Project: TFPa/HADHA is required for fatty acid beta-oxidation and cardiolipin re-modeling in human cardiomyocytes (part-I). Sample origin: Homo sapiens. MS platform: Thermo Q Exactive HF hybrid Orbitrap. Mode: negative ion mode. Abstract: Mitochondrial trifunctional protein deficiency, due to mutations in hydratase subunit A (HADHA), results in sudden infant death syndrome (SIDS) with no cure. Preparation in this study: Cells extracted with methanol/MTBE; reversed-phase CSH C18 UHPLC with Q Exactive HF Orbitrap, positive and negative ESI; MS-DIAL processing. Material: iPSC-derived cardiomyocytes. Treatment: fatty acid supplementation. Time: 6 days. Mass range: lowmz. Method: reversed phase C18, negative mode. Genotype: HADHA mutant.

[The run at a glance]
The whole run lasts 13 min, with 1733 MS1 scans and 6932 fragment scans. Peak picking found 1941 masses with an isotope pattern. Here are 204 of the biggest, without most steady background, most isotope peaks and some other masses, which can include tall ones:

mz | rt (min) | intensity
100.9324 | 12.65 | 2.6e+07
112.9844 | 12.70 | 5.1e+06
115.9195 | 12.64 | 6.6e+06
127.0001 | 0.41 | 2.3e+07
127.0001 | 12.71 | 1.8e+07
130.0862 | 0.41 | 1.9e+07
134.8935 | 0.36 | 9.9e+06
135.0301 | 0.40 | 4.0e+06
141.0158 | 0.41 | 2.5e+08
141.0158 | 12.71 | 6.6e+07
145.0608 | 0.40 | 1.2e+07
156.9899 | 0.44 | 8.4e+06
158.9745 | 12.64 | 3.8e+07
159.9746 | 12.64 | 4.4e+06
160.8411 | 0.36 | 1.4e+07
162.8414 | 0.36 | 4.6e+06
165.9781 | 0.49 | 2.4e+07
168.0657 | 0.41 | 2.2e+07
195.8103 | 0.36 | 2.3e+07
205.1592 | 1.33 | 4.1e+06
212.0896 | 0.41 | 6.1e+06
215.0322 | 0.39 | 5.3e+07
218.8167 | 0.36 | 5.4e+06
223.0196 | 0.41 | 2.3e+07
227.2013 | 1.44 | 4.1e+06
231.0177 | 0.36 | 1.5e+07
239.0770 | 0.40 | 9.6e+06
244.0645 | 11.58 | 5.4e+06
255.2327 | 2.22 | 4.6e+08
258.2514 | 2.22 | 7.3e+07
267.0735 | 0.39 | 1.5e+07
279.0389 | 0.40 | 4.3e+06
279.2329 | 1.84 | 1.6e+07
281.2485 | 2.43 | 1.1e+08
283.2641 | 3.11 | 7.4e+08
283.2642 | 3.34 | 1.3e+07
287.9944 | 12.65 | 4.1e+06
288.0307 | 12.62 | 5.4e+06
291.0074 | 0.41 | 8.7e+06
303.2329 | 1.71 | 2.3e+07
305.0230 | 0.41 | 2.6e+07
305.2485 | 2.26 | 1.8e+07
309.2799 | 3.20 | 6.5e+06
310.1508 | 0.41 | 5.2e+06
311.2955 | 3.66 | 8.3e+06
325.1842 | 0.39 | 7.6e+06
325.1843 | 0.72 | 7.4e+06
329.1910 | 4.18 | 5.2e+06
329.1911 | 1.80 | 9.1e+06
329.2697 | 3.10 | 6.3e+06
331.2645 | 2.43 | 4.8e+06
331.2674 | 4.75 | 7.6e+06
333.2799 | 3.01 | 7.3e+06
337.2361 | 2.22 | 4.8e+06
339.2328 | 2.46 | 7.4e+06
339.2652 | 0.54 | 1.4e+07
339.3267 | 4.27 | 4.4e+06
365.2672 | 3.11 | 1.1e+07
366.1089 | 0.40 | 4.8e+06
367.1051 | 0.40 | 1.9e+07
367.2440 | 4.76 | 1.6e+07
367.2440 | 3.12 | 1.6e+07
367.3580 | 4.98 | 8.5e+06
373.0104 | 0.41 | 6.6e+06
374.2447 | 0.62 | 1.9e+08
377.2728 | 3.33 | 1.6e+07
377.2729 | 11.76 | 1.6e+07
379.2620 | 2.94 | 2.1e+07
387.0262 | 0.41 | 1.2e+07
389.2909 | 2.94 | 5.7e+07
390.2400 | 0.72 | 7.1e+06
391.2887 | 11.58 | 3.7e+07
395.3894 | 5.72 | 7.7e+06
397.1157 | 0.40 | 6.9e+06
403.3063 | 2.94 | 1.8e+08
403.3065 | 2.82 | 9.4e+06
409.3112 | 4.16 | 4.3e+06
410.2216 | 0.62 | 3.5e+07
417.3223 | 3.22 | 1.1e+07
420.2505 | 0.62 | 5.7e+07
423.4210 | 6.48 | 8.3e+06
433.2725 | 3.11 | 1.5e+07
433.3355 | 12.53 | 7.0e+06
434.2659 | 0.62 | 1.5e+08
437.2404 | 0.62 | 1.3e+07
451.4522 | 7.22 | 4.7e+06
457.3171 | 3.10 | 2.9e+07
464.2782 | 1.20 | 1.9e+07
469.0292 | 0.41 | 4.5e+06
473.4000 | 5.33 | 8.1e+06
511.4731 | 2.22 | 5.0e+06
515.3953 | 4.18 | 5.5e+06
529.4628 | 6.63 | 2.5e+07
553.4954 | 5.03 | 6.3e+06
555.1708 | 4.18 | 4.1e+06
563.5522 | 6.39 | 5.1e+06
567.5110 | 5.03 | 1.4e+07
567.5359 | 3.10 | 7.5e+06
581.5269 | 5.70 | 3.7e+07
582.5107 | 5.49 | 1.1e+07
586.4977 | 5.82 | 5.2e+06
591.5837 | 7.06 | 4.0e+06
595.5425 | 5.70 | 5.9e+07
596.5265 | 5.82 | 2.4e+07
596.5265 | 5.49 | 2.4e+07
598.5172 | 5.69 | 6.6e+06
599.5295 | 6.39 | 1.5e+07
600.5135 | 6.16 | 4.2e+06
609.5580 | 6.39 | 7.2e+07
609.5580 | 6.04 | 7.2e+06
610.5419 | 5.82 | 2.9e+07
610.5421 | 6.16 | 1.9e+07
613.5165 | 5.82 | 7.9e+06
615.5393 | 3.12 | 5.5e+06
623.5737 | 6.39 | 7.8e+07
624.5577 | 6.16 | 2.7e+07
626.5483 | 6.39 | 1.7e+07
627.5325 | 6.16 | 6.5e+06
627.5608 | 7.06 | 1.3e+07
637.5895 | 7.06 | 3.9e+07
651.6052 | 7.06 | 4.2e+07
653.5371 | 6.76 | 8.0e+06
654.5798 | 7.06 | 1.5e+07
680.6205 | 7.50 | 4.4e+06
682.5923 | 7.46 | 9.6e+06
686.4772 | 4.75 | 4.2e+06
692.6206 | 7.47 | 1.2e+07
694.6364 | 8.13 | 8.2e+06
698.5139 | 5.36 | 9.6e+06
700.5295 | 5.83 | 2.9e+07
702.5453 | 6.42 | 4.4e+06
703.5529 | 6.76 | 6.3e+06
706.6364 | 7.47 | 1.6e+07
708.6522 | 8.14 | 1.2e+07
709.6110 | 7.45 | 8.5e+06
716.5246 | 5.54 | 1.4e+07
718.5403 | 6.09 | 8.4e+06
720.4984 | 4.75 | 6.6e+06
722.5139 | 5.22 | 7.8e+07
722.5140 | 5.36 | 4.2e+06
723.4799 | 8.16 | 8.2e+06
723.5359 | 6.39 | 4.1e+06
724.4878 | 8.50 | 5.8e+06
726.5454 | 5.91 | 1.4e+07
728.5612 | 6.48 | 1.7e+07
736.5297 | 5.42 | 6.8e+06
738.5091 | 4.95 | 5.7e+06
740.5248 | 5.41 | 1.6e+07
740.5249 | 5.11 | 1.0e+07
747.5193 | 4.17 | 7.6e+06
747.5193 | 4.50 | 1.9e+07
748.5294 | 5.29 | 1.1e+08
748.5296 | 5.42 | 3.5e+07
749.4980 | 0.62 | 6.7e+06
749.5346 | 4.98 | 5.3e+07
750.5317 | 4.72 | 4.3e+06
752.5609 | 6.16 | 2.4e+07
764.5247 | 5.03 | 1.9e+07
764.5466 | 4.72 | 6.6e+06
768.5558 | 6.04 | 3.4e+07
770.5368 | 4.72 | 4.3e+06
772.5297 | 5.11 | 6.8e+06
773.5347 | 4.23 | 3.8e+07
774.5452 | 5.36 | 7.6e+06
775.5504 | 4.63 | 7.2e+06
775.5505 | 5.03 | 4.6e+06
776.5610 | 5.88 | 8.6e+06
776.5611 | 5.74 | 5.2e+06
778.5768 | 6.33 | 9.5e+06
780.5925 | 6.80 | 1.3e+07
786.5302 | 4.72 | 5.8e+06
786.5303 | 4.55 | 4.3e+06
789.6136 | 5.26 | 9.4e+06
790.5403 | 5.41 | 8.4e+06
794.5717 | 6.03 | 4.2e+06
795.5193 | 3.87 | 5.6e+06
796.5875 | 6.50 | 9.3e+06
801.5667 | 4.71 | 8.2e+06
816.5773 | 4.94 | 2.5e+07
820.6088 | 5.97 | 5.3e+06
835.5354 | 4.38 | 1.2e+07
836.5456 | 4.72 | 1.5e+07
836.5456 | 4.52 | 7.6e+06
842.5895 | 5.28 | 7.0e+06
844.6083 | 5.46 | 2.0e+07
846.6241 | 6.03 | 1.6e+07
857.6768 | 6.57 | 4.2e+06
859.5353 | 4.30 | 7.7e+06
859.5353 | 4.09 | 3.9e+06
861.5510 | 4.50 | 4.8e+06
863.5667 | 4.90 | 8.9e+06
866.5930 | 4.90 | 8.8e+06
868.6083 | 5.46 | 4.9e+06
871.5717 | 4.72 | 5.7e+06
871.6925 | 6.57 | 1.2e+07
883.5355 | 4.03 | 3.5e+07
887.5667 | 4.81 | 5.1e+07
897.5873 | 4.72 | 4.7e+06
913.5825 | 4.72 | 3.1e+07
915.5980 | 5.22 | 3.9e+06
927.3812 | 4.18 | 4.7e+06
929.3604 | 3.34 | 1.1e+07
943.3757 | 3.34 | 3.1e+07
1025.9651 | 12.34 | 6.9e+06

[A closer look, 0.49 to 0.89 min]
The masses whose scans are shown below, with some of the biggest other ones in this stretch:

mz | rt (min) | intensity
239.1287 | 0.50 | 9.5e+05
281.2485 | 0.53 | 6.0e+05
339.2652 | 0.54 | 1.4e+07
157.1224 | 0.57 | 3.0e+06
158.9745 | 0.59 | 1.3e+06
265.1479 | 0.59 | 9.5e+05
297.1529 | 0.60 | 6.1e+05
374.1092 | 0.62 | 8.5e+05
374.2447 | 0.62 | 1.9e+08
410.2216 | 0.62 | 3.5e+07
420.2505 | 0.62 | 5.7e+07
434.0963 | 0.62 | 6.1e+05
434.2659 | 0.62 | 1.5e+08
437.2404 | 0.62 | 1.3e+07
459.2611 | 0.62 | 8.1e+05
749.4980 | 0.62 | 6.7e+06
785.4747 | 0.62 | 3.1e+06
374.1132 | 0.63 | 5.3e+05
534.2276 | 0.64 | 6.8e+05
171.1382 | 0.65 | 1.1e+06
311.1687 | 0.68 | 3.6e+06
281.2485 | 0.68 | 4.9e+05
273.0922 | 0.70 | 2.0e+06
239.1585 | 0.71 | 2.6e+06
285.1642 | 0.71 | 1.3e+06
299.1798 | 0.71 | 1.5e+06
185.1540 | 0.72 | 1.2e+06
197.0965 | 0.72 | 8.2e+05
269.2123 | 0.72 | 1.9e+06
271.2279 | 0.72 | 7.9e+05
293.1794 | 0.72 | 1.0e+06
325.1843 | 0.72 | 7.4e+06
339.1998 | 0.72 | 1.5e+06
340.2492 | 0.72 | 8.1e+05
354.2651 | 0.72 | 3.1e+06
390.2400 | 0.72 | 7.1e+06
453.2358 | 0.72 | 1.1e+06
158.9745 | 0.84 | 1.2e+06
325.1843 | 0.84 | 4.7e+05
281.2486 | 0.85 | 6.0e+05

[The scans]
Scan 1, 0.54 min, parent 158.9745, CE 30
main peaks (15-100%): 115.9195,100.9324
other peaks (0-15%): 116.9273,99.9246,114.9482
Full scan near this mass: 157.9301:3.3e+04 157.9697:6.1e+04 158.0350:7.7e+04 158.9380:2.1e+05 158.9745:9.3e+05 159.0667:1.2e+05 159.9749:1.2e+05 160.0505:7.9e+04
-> Reads as inorganic or metal-containing ion.

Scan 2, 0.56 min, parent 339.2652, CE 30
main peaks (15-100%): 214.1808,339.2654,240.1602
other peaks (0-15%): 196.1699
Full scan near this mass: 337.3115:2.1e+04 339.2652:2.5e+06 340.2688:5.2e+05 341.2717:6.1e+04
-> [M-H]- of C19H36N2O3; probably CUDA (internal standard), O=C(O)CCCCCCCCCCCNC(=O)NC1CCCCC1 or a near isomer.
Annotated peaks: 196.1699 = C12H22NO- | 214.1808 = C12H24NO2- | 240.1602 = C13H22NO3- (loss of C6H13N) | 339.2654 = precursor

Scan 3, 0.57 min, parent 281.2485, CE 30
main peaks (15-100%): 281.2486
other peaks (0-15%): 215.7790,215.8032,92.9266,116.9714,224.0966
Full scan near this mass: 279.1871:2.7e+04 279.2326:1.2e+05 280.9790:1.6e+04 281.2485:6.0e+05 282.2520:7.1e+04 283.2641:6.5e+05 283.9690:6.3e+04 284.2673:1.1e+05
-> Reads as inorganic or metal-containing ion. A better scan would help confirm this.

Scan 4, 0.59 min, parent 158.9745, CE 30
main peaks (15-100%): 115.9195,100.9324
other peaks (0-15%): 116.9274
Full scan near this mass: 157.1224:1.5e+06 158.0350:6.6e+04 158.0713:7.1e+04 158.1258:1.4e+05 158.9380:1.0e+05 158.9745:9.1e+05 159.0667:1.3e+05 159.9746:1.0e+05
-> Reads as inorganic or metal-containing ion.

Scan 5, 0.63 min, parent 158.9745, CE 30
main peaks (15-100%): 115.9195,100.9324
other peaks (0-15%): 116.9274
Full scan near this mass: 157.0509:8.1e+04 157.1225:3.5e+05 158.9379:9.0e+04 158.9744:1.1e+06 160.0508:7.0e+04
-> Reads as inorganic or metal-containing ion.

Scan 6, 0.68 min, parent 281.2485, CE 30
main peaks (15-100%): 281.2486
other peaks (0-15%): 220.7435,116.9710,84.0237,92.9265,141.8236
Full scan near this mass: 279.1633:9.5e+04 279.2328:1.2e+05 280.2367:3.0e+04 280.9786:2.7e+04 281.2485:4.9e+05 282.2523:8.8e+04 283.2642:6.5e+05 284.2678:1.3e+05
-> Reads as inorganic or metal-containing ion. A better scan would help confirm this.

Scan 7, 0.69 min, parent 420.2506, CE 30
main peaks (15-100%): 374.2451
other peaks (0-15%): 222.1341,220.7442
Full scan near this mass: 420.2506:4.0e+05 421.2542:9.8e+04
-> Best ion formula, uncertain: C22H34N3O5-.
Annotated peaks: 374.2451 = C21H32N3O3- (loss of CH2O2)

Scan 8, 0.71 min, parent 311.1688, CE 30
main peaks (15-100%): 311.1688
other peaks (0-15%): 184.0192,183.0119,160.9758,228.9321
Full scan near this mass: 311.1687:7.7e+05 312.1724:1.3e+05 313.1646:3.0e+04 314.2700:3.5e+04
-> Likely formula C17H28O3S ([M-H]-, ion C17H27O3S-). Likely class: Benzene and substituted derivatives. A better scan would help confirm this.
Structure candidates for C17H28O3S [M-H]-, most likely first: 4-undecan-3-ylbenzenesulfonic acid, CCCCCCCCC(CC)c1ccc(S(=O)(=O)O)cc1: 12% | 4-undecan-6-ylbenzenesulfonic acid, CCCCCC(CCCCC)c1ccc(S(=O)(=O)O)cc1: 10% | C11-LAS, CCCCCCC(CCCC)c1ccc(S(=O)(=O)O)cc1: 6% | 4-undecan-2-ylbenzenesulfonic acid, CCCCCCCCCC(C)c1ccc(S(=O)(=O)O)cc1: 6% | not listed: 66%
Annotated peaks: 183.0119 = C8H7O3S- | 184.0192 = C8H8O3S-• | 311.1688 = precursor

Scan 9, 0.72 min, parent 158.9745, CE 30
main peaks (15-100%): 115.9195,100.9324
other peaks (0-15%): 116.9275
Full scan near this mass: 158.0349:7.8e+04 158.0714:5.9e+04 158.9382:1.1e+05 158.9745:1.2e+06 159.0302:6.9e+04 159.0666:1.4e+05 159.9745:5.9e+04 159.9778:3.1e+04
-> Reads as inorganic or metal-containing ion.

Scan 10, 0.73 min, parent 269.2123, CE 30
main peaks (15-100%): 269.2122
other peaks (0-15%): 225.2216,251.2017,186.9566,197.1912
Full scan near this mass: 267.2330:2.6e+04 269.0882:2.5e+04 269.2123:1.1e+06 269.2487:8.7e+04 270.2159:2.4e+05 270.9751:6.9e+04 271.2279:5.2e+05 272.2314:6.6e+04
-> Likely formula C16H30O3 ([M-H]-, ion C16H29O3-).
Annotated peaks: 197.1912 = C13H25O- (loss of C3H4O2) | 225.2216 = C15H29O- (loss of CO2) | 251.2017 = C16H27O2- (loss of H2O) | 269.2122 = precursor

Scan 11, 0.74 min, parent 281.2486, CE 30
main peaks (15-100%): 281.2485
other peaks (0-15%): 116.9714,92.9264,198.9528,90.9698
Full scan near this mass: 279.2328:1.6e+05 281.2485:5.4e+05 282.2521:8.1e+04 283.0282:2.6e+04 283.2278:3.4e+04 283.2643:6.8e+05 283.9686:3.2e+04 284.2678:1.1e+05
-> Best ion formula, uncertain: C18H33O2-.

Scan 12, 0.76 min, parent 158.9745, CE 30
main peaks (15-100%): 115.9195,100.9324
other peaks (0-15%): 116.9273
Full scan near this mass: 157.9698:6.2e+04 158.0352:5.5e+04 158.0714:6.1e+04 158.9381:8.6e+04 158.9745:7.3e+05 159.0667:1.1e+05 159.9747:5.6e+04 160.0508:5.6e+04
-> Reads as inorganic or metal-containing ion.

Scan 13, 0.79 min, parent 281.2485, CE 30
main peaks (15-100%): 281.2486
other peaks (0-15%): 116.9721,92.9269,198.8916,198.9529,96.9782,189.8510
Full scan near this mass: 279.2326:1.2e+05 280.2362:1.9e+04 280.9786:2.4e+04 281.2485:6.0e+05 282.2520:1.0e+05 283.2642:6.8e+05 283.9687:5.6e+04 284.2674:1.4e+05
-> Reads as inorganic or metal-containing ion.

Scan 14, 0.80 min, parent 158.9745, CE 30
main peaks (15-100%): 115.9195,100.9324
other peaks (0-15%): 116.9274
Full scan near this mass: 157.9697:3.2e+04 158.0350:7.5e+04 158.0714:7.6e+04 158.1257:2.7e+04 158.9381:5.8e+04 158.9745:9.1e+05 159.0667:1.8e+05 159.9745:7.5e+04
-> Reads as inorganic or metal-containing ion.

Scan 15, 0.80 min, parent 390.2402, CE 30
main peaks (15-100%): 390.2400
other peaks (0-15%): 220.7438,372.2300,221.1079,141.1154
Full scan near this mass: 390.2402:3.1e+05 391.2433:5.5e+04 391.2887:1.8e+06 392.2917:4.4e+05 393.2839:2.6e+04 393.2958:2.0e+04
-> Best ion formula, uncertain: C21H32N3O4-. A better scan would help confirm this.

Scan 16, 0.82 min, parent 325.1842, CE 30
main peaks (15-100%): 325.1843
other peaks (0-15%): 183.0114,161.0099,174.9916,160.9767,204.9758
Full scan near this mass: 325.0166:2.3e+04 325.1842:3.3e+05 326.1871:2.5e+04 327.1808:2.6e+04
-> Composition C18H29O3S-; not identified further. A better scan would help confirm this.

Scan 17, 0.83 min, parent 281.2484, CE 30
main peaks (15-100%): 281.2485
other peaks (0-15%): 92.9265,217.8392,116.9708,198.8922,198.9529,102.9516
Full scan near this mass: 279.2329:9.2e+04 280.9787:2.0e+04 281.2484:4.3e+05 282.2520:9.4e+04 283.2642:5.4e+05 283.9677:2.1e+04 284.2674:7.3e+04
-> Reads as inorganic or metal-containing ion.

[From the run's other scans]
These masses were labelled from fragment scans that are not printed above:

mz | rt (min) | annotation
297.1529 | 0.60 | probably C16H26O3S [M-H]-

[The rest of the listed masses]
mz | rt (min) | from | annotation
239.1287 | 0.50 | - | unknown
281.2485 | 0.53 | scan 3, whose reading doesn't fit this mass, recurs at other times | unknown (perhaps background, or a peak's tail)
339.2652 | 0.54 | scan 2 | likely CUDA (internal standard) or an isomer, C19H36N2O3 [M-H]-, often an added standard
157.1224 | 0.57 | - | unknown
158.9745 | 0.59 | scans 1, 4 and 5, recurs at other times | probably an inorganic or metal-containing ion (perhaps background, or a peak's tail)
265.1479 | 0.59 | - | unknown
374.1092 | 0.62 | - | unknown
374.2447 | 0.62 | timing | probably [M-H]- of the molecule that gives 420.2505 (tentatively C21H33N3O3)
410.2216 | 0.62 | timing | probably [M+Cl]- of the molecule that gives 420.2505 (tentatively C21H33N3O3)
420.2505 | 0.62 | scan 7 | tentatively C22H34N3O5-, which with 374.2447, 434.2659, 410.2216, 437.2404 and 749.4980 fits [M+HCOO]- of C21H33N3O3
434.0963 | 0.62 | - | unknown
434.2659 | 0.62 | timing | probably [M+CH3COO]- of the molecule that gives 420.2505 (tentatively C21H33N3O3)
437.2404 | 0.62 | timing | probably [M+NO3]- of the molecule that gives 420.2505 (tentatively C21H33N3O3)
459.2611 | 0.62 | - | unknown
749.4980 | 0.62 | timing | probably [2M-H]- of the molecule that gives 420.2505 (tentatively C21H33N3O3)
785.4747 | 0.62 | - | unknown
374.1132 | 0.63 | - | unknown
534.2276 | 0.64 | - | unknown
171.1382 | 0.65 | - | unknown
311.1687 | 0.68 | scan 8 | probably C17H28O3S [M-H]-
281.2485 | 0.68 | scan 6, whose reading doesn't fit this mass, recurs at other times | unknown (perhaps background, or a peak's tail)
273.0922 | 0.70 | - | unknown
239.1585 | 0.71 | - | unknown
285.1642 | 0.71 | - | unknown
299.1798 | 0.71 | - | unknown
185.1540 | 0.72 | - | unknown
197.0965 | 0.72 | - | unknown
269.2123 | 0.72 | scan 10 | probably C16H30O3 [M-H]-
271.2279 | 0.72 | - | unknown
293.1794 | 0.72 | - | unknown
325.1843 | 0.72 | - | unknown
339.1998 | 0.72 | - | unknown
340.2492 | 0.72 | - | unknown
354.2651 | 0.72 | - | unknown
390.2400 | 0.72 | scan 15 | tentatively C21H32N3O4-
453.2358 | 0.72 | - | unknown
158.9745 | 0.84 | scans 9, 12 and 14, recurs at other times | probably an inorganic or metal-containing ion (perhaps background, or a peak's tail)
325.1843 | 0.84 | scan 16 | probably C18H29O3S-
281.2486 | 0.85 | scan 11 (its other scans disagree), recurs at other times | tentatively C18H33O2- (perhaps background, or a peak's tail)

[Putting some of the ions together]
- At 0.62 min, 6 masses probably come from one molecule, C21H33N3O3: 420.2505 [M+HCOO]-, 374.2447 [M-H]-, 434.2659 [M+CH3COO]-, 410.2216 [M+Cl]-, 437.2404 [M+NO3]- and 749.4980 [2M-H]-.